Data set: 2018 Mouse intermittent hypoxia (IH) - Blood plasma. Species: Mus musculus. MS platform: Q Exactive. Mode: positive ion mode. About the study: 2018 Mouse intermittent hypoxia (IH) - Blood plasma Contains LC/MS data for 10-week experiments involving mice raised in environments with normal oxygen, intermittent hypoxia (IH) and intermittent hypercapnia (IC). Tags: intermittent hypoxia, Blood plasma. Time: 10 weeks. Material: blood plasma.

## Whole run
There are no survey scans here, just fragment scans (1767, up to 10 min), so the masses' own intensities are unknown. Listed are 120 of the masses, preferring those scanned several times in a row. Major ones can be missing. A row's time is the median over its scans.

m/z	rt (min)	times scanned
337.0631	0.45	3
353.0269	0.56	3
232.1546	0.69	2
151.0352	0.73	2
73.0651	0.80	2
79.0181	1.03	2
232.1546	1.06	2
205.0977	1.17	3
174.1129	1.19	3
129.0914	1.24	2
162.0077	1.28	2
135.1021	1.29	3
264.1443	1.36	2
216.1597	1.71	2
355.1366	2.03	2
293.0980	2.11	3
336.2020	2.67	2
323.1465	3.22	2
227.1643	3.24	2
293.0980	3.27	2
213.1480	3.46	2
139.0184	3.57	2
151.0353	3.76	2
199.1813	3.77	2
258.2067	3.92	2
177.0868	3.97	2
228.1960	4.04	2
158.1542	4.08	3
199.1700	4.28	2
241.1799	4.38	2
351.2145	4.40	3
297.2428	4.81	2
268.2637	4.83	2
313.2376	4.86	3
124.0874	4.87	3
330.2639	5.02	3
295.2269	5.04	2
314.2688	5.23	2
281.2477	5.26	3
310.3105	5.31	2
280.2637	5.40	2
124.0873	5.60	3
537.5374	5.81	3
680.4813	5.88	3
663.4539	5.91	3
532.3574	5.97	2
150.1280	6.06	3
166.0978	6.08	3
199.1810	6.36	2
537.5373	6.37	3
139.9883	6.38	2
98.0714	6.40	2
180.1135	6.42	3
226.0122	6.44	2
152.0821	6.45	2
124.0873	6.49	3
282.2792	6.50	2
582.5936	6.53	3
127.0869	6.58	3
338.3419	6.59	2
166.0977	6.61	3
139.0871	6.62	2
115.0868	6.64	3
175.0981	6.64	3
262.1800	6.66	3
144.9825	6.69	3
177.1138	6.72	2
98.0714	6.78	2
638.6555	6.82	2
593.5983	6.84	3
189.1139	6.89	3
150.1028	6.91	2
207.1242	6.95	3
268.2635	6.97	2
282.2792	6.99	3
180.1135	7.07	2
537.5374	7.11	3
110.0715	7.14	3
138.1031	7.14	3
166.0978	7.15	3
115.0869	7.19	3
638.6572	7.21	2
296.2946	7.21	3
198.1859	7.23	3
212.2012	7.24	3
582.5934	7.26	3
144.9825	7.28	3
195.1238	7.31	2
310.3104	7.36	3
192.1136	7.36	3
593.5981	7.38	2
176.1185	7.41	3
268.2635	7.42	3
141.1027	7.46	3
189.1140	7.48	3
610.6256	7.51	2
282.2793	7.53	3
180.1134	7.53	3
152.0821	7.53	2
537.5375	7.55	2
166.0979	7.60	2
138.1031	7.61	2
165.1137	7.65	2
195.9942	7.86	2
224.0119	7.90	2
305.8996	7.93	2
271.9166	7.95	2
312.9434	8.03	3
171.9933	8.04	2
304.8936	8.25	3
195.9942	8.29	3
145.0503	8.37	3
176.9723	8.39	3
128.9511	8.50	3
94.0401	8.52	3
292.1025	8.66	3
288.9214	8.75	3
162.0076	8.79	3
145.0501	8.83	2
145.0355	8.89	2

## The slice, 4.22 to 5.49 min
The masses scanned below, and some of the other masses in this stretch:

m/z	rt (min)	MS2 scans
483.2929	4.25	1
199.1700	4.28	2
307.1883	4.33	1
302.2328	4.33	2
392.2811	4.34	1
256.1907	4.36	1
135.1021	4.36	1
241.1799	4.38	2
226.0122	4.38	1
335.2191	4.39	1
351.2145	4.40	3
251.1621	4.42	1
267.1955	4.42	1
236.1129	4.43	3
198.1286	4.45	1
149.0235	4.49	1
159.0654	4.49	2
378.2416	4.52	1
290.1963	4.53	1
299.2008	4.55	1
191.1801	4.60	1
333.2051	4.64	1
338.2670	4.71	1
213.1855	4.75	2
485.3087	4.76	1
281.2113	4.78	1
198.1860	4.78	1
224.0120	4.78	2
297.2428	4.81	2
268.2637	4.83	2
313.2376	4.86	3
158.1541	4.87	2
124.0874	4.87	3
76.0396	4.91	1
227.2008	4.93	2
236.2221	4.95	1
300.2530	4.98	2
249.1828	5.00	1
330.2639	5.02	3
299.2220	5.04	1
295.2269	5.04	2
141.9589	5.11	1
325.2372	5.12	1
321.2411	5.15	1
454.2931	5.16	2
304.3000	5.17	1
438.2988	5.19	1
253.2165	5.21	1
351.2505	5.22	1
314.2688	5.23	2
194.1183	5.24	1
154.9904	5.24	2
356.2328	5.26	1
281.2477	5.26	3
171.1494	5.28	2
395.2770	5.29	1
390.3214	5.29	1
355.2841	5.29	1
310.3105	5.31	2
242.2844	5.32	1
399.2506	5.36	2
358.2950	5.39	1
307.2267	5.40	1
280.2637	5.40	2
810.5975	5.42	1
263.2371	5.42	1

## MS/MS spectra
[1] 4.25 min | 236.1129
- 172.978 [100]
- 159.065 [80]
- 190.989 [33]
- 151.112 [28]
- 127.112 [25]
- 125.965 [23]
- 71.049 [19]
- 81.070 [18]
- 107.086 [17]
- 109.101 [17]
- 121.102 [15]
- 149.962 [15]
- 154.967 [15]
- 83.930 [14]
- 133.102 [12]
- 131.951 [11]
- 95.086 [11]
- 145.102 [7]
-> Composition C9H18NO6+; not identified further. This scan alone may not settle the call. Much of the strong signal is not assigned to this ion.

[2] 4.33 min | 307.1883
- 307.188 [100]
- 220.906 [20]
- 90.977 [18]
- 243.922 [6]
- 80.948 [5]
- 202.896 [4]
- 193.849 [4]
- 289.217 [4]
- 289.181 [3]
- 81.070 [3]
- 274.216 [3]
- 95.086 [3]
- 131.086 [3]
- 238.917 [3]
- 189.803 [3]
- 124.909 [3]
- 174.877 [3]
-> Composition C16H28NaO4+; not identified further. This ion alone may not settle the call.

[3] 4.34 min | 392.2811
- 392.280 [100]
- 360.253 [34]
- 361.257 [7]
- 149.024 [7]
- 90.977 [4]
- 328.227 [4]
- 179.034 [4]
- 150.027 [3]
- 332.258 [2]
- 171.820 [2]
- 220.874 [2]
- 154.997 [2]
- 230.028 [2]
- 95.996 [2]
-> Likely formula C23H37NO4 ([M+H]+, ion C23H38NO4+). (p = 0.85).
Fragment ions:
  149.024: C8H5O3+
  179.034: C9H7O4+
  328.227: C21H30NO2+
  332.258: C21H34NO2+ (loss of C2H4O2)
  360.253: C22H34NO3+ (loss of CH4O)
  392.280: C23H38NO4+ (precursor)
Candidates for C23H37NO4 [M+H]+, with the chance of each:
  CCN1CC2(C)CCC(OC)C34C5CC6C(OC)CC(O)(C(CC23)C14)C5C6O: 22%
  CCN1CC2(COC)CCCC34C5CC6C(OC)CC(O)(C(CC23)C14)C5C6O: 6%
  CCN1CC2CCC(OC)C34C2CC(C)(C13)C1(O)CC(OC)C2CC4C1C2O: 5%
  CCN1CC2CCC(OC)C34C2CC(C13)C1(O)CC(OC)C2CC4C1C2OC (in silico): 3%
  not listed: 64%

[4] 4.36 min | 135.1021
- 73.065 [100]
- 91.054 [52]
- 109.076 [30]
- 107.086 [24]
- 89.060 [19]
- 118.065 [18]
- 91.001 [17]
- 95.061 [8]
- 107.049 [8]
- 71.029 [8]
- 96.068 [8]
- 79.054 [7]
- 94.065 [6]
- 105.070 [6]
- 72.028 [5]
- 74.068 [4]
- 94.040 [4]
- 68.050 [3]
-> Composition C6H15O3+; not identified further. This scan alone may not settle the call.

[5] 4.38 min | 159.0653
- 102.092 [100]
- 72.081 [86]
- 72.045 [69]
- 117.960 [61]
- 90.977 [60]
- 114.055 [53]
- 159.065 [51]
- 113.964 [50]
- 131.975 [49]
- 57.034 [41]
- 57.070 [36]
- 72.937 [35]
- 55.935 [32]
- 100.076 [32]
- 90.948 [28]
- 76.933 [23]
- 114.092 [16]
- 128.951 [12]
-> Composition C7H11O4+; not identified further. May be an in-source fragment. Much of the strong signal is not assigned to this ion.

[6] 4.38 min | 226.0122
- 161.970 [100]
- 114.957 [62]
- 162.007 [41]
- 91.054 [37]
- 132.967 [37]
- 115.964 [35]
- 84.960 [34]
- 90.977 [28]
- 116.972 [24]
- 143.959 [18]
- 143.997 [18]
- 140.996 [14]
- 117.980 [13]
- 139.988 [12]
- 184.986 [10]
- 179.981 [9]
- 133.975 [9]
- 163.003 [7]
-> Reads as inorganic or metal-containing ion. (p = 0.80)

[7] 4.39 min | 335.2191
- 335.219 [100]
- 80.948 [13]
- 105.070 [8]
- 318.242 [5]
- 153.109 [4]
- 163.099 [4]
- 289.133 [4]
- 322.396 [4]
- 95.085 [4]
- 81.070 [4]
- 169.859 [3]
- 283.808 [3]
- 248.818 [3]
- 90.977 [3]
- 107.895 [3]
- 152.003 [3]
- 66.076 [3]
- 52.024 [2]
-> Tentative composition C18H32NaO4+. This ion alone may not settle the call.

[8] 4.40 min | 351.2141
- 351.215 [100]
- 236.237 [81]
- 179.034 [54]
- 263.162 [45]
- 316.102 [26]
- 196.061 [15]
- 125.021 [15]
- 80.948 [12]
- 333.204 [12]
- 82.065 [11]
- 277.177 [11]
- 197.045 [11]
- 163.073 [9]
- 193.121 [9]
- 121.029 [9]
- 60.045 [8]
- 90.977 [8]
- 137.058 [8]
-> Likely formula C18H32O5 ([M+Na]+, ion C18H32NaO5+).

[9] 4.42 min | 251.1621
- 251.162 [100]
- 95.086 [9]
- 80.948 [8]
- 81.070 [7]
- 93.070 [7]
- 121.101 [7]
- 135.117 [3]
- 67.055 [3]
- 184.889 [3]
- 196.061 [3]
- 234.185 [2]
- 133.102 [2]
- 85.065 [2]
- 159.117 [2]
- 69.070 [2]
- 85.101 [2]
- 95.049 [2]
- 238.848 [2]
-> Likely formula C13H24O3 ([M+Na]+, ion C13H24NaO3+). This ion alone may not settle the call. (p = 0.83).
Fragment ions:
  67.055: C5H7+
  69.070: C5H9+
  81.070: C6H9+
  85.065: C5H9O+
  85.101: C6H13+
  93.070: C7H9+
  95.049: C6H7O+
  95.086: C7H11+
  121.101: C9H13+
  133.102: C10H13+
  135.117: C10H15+
  159.117: C12H15+
  251.162: C13H24NaO3+ (precursor)

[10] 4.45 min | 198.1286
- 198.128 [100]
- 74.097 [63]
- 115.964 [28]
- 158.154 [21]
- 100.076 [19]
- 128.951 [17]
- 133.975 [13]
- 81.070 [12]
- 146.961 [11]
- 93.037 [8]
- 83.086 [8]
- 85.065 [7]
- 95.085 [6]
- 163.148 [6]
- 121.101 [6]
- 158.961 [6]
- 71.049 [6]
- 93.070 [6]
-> Low-mass fragments fit 93.070 C7H9+, 74.097 C4H12N+.

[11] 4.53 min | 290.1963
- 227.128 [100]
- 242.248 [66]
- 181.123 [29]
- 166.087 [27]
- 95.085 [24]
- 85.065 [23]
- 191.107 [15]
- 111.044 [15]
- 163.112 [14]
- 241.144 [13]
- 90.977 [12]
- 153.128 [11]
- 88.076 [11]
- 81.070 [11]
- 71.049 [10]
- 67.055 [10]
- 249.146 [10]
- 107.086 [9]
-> Tentative composition C14H28NO5+. (p = 0.68).
Fragment ions:
  67.055: C5H7+
  71.049: C4H7O+
  81.070: C6H9+
  85.065: C5H9O+
  88.076: C4H10NO+
  95.085: C7H11+
  107.086: C8H11+
  111.044: C6H7O2+
  153.128: C10H17O+
  163.112: C11H15O+
  181.123: C11H17O2+
  191.107: C12H15O2+
  227.128: C12H19O4+
  241.144: C13H21O4+

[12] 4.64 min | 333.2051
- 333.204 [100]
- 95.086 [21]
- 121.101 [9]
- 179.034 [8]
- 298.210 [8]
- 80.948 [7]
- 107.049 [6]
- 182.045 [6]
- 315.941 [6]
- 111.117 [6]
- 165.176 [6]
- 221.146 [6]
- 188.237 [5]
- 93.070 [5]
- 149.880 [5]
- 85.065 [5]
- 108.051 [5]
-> Tentative composition C18H30NaO4+. This ion alone may not settle the call.

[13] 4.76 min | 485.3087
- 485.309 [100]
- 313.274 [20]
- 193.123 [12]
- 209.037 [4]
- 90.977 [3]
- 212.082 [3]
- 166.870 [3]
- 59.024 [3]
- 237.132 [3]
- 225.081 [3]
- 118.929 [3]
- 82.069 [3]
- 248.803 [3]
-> Likely formula C24H46O8 ([M+Na]+, ion C24H46NaO8+). This ion alone may not settle the call. (p = 0.73).
Fragment ions:
  193.123: C12H17O2+
  313.274: C19H37O3+
  485.309: C24H46NaO8+ (precursor)

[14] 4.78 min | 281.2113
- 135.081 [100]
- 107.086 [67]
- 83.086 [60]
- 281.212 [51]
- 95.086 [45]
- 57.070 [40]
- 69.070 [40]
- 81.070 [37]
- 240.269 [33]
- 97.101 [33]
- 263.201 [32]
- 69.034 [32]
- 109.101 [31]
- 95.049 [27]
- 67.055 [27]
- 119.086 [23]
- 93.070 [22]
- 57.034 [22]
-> Likely formula C17H28O3 ([M+H]+, ion C17H29O3+). (p = 0.85).
Fragment ions:
  57.034: C3H5O+
  57.070: C4H9+
  67.055: C5H7+
  69.034: C4H5O+
  69.070: C5H9+
  81.070: C6H9+
  83.086: C6H11+
  93.070: C7H9+
  95.049: C6H7O+
  95.086: C7H11+
  97.101: C7H13+
  107.086: C8H11+
  109.101: C8H13+
  119.086: C9H11+
  135.081: C9H11O+
  263.201: C17H27O2+ (loss of H2O)
  281.212: C17H29O3+ (precursor)

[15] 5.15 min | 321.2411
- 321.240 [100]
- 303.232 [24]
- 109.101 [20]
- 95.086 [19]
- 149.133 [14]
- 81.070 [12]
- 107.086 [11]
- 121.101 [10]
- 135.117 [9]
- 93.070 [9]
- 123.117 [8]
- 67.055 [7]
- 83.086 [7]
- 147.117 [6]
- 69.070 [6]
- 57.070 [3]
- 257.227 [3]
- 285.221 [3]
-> [M+H]+ of C20H32O3. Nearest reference: FA 20:4;O; the fit is partial. Class: fatty acid.
Fragment ions:
  57.070: C4H9+
  67.055: C5H7+
  69.070: C5H9+
  81.070: C6H9+
  83.086: C6H11+
  93.070: C7H9+
  95.086: C7H11+
  107.086: C8H11+
  109.101: C8H13+
  121.101: C9H13+
  123.117: C9H15+
  135.117: C10H15+
  147.117: C11H15+
  149.133: C11H17+
  257.227: C19H29+ (loss of CH2O2 + H2O)
  285.221: C20H29O+ (loss of 2 H2O)
  303.232: C20H31O2+ (loss of H2O)
  321.240: C20H33O3+ (precursor)

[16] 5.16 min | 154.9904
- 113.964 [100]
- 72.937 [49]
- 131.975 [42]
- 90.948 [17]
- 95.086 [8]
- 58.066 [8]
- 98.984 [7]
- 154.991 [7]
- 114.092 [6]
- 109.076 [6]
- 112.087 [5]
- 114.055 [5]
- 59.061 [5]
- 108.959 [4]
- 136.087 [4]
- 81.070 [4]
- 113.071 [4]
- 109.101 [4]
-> Reads as inorganic or metal-containing ion. (p = 0.80)

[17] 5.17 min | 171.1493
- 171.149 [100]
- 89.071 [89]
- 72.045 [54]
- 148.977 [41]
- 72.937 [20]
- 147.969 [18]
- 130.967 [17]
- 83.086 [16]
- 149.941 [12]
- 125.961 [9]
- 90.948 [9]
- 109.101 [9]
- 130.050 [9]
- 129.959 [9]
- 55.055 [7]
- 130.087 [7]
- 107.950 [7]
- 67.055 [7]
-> Tentatively 3-Cyclohexyl-1,1-dimethylurea, CN(C)C(=O)NC1CCCCC1 (C9H18N2O, [M+H]+). (p = 0.56).
Fragment ions:
  55.055: C4H7+
  67.055: C5H7+
  72.045: C3H6NO+ (loss of C6H13N)
  83.086: C6H11+ (loss of C3H8N2O)
  89.071: C3H9N2O+ (loss of C6H10)
  109.101: C8H13+ (loss of CH6N2O)
  171.149: C9H19N2O+ (precursor)
Candidates for C9H18N2O [M+H]+, with the chance of each:
  3-Cyclohexyl-1,1-dimethylurea, CN(C)C(=O)NC1CCCCC1: 56%
  not listed: 44%

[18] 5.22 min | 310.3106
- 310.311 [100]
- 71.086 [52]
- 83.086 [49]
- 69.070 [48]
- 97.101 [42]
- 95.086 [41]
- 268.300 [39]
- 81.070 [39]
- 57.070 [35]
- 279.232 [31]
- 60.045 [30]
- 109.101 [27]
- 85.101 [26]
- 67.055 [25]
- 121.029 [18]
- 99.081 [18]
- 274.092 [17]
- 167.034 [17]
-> Tentative composition C20H40NO+. (p = 0.83).
Fragment ions:
  57.070: C4H9+
  60.045: C2H6NO+
  67.055: C5H7+
  69.070: C5H9+
  71.086: C5H11+
  81.070: C6H9+
  83.086: C6H11+
  85.101: C6H13+
  95.086: C7H11+
  97.101: C7H13+
  99.081: C6H11O+
  109.101: C8H13+
  268.300: C18H38N+ (loss of C2H2O)
  310.311: C20H40NO+ (precursor)

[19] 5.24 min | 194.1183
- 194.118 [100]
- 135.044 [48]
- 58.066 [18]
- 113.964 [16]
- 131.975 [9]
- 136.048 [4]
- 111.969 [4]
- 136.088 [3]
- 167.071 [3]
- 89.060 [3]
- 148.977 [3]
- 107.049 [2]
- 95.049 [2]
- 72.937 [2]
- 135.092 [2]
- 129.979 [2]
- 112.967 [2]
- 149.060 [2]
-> Tentatively (4-carboxyphenyl)methyl-trimethylazanium, C[N+](C)(C)Cc1ccc(C(=O)O)cc1 (C11H16NO2, [M]+). (p = 0.57).
Fragment ions:
  58.066: C3H8N+
  95.049: C6H7O+ (loss of C5H9NO)
  107.049: C7H7O+ (loss of C4H9NO)
  135.044: C8H7O2+ (loss of C3H9N)
  194.118: C11H16NO2+ (precursor)
Candidates for C11H16NO2 [M]+, with the chance of each:
  (4-carboxyphenyl)methyl-trimethylazanium, C[N+](C)(C)Cc1ccc(C(=O)O)cc1: 57%
  not listed: 43%

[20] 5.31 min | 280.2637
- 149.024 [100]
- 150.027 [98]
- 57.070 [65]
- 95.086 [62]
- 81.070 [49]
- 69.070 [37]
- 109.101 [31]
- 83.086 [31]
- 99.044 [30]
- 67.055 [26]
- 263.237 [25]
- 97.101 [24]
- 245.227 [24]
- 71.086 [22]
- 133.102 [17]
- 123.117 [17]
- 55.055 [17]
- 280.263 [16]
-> Tentative composition C18H34NO+. (p = 0.76).
Fragment ions:
  55.055: C4H7+
  57.070: C4H9+
  67.055: C5H7+
  69.070: C5H9+
  71.086: C5H11+
  81.070: C6H9+
  83.086: C6H11+
  95.086: C7H11+
  97.101: C7H13+
  109.101: C8H13+
  123.117: C9H15+
  133.102: C10H13+
  245.227: C18H29+ (loss of H2O + NH3)
  263.237: C18H31O+ (loss of NH3)
  280.263: C18H34NO+ (precursor)

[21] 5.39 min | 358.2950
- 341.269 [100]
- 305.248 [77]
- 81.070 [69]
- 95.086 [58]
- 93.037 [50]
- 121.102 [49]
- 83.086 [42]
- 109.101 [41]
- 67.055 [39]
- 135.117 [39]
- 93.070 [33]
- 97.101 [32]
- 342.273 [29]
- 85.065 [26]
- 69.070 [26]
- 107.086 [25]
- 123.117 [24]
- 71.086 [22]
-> Composition C20H40NO4+; not identified further. (p = 0.93).
Fragment ions:
  67.055: C5H7+
  69.070: C5H9+
  71.086: C5H11+
  81.070: C6H9+
  83.086: C6H11+
  85.065: C5H9O+
  93.070: C7H9+
  95.086: C7H11+
  97.101: C7H13+
  107.086: C8H11+
  109.101: C8H13+
  121.102: C9H13+
  123.117: C9H15+
  135.117: C10H15+
  305.248: C20H33O2+ (loss of 2 H2O + NH3)
  341.269: C20H37O4+ (loss of NH3)

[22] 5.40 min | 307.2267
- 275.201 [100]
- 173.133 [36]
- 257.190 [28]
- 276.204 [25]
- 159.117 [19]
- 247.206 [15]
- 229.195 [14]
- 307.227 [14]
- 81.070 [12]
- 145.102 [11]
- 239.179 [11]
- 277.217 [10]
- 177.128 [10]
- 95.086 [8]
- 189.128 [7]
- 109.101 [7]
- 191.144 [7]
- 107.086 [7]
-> Composition C19H31O3+; not identified further. (p = 1.00).
Fragment ions:
  81.070: C6H9+
  95.086: C7H11+
  107.086: C8H11+
  109.101: C8H13+
  145.102: C11H13+
  159.117: C12H15+
  173.133: C13H17+
  177.128: C12H17O+
  189.128: C13H17O+
  191.144: C13H19O+
  229.195: C17H25+ (loss of C2H6O3)
  239.179: C18H23+
  247.206: C17H27O+ (loss of C2H4O2)
  257.190: C18H25O+
  275.201: C18H27O2+ (loss of CH4O)
  277.217: C18H29O2+ (loss of CH2O)
  307.227: C19H31O3+ (precursor)
Candidates for C19H30O3 [M+H]+, with the chance of each:
  CCC=CCC1=C(CCCCCCCC(=O)OC)CCC1=O (in silico): 8%
  CCCCC=CC1=C(CCCCCCC(=O)OC)C(=O)CC1: 5%
  CCCC=CC1=C(CCCCCCCC(=O)OC)C(=O)CC1: 5%
  not listed: 82%

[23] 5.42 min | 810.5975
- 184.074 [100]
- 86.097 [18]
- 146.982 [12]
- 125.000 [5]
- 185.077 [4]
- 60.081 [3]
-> Likely formula C46H84NO8P ([M+H]+, ion C46H85NO8P+). (p = 0.94). Class: Glycerophospholipids.
Fragment ions:
  86.097: C5H12N+
  125.000: C2H6O4P+
  184.074: C5H15NO4P+

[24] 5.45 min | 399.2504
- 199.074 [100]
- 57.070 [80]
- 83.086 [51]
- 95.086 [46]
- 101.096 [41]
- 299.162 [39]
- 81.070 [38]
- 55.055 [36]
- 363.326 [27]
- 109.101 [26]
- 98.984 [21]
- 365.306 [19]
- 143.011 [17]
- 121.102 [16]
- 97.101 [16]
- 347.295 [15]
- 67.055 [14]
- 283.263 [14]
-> Tentatively Tri(butoxyethyl)phosphate, CCCCOCCOP(=O)(OCCOCCCC)OCCOCCCC (C18H39O7P, [M+H]+). (p = 0.67).
Fragment ions:
  55.055: C4H7+
  57.070: C4H9+
  67.055: C5H7+
  81.070: C6H9+
  83.086: C6H11+
  95.086: C7H11+
  97.101: C7H13+
  98.984: H4O4P+
  101.096: C6H13O+
  109.101: C8H13+
  121.102: C9H13+
  143.011: C2H8O5P+
  199.074: C6H16O5P+
  299.162: C12H28O6P+
Candidates for C18H39O7P [M+H]+, with the chance of each:
  Tri(butoxyethyl)phosphate, CCCCOCCOP(=O)(OCCOCCCC)OCCOCCCC: 67%
  tris[2-(2-methylpropoxy)ethyl] phosphate, CC(C)COCCOP(=O)(OCCOCC(C)C)OCCOCC(C)C: 3%
  tris(2-butan-2-yloxyethyl) phosphate, CCC(C)OCCOP(=O)(OCCOC(C)CC)OCCOC(C)CC: 3%
  not listed: 27%

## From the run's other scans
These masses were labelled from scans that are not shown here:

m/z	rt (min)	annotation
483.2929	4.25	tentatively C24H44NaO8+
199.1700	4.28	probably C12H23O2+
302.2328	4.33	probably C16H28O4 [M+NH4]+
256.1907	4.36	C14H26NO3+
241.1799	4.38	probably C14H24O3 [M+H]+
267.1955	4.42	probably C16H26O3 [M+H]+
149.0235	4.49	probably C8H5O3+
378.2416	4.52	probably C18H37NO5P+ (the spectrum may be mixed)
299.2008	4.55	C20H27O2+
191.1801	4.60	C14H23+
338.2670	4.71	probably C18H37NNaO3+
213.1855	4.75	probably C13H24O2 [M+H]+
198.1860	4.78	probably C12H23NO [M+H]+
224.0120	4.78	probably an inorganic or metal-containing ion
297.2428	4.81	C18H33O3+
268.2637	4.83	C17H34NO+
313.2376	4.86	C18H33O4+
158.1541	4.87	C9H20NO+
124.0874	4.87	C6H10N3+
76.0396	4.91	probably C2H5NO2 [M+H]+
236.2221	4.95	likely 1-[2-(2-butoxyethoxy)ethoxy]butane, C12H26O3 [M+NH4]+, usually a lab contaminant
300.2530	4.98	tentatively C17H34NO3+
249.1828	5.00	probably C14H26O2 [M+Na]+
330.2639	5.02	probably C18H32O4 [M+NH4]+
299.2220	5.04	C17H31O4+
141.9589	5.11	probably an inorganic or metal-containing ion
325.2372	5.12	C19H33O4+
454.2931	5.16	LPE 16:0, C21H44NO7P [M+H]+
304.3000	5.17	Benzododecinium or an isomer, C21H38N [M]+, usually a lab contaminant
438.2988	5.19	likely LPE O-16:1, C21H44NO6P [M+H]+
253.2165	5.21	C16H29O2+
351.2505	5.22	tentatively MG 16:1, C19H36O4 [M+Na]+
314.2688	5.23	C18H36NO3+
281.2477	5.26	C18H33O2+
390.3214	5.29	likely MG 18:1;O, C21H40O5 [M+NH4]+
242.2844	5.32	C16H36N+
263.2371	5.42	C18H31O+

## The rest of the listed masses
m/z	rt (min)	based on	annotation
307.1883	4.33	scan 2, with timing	probably [M+Na]+ of the molecule that gives 302.2328 (C16H28O4)
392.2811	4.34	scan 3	probably C23H37NO4 [M+H]+
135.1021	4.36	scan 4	probably C6H15O3+
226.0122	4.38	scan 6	probably an inorganic or metal-containing ion
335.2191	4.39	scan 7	tentatively C18H32NaO4+
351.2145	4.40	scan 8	probably C18H32O5 [M+Na]+
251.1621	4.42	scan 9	probably C13H24O3 [M+Na]+
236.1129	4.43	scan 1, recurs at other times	probably C9H18NO6+ (the spectrum may be mixed) (perhaps background, or a peak's tail)
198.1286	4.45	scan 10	unassigned
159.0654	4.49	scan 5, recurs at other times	probably C7H11O4+ (the spectrum may be mixed) (perhaps background, or a peak's tail)
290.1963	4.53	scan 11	tentatively C14H28NO5+
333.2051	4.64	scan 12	tentatively C18H30NaO4+
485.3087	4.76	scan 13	probably C24H46O8 [M+Na]+
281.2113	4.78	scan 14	probably C17H28O3 [M+H]+
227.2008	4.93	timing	probably [M+H]+ of the molecule that gives 249.1828 (C14H26O2)
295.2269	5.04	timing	probably [M+H-H2O]+ of the molecule that gives 330.2639 (C18H32O4)
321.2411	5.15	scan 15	tentatively FA 20:4;O or an isomer, C20H32O3 [M+H]+
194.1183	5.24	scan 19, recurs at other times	tentatively (4-carboxyphenyl)methyl-trimethylazanium, C11H16NO2 [M]+, usually a lab contaminant (perhaps background, or a peak's tail)
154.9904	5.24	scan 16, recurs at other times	probably an inorganic or metal-containing ion (perhaps background, or a peak's tail)
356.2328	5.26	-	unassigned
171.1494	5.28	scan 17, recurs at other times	tentatively 3-Cyclohexyl-1,1-dimethylurea, C9H18N2O [M+H]+ (perhaps background, or a peak's tail)
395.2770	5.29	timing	probably [M+Na]+ of the molecule that gives 390.3214 (likely MG 18:1;O)
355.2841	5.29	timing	probably [M+H-H2O]+ of the molecule that gives 390.3214 (likely MG 18:1;O)
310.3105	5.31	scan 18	tentatively C20H40NO+
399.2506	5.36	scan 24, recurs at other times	tentatively Tri(butoxyethyl)phosphate, C18H39O7P [M+H]+, usually a lab contaminant (perhaps background, or a peak's tail)
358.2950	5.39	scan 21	C20H40NO4+
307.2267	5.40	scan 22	C19H31O3+
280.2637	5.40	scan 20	tentatively C18H34NO+
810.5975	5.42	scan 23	probably C46H84NO8P [M+H]+

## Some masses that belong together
- At 4.33 min, 2 masses probably come from one molecule, C16H28O4: 302.2328 [M+NH4]+ and 307.1883 [M+Na]+.
- At 5.00 min, 2 masses probably come from one molecule, C14H26O2: 249.1828 [M+Na]+ and 227.2008 [M+H]+.
- At 5.02 min, 2 masses probably come from one molecule, C18H32O4: 330.2639 [M+NH4]+ and 295.2269 [M+H-H2O]+.
- At 5.29 min, 3 masses probably come from one molecule, likely MG 18:1;O (C21H40O5): 390.3214 [M+NH4]+, 395.2770 [M+Na]+ and 355.2841 [M+H-H2O]+.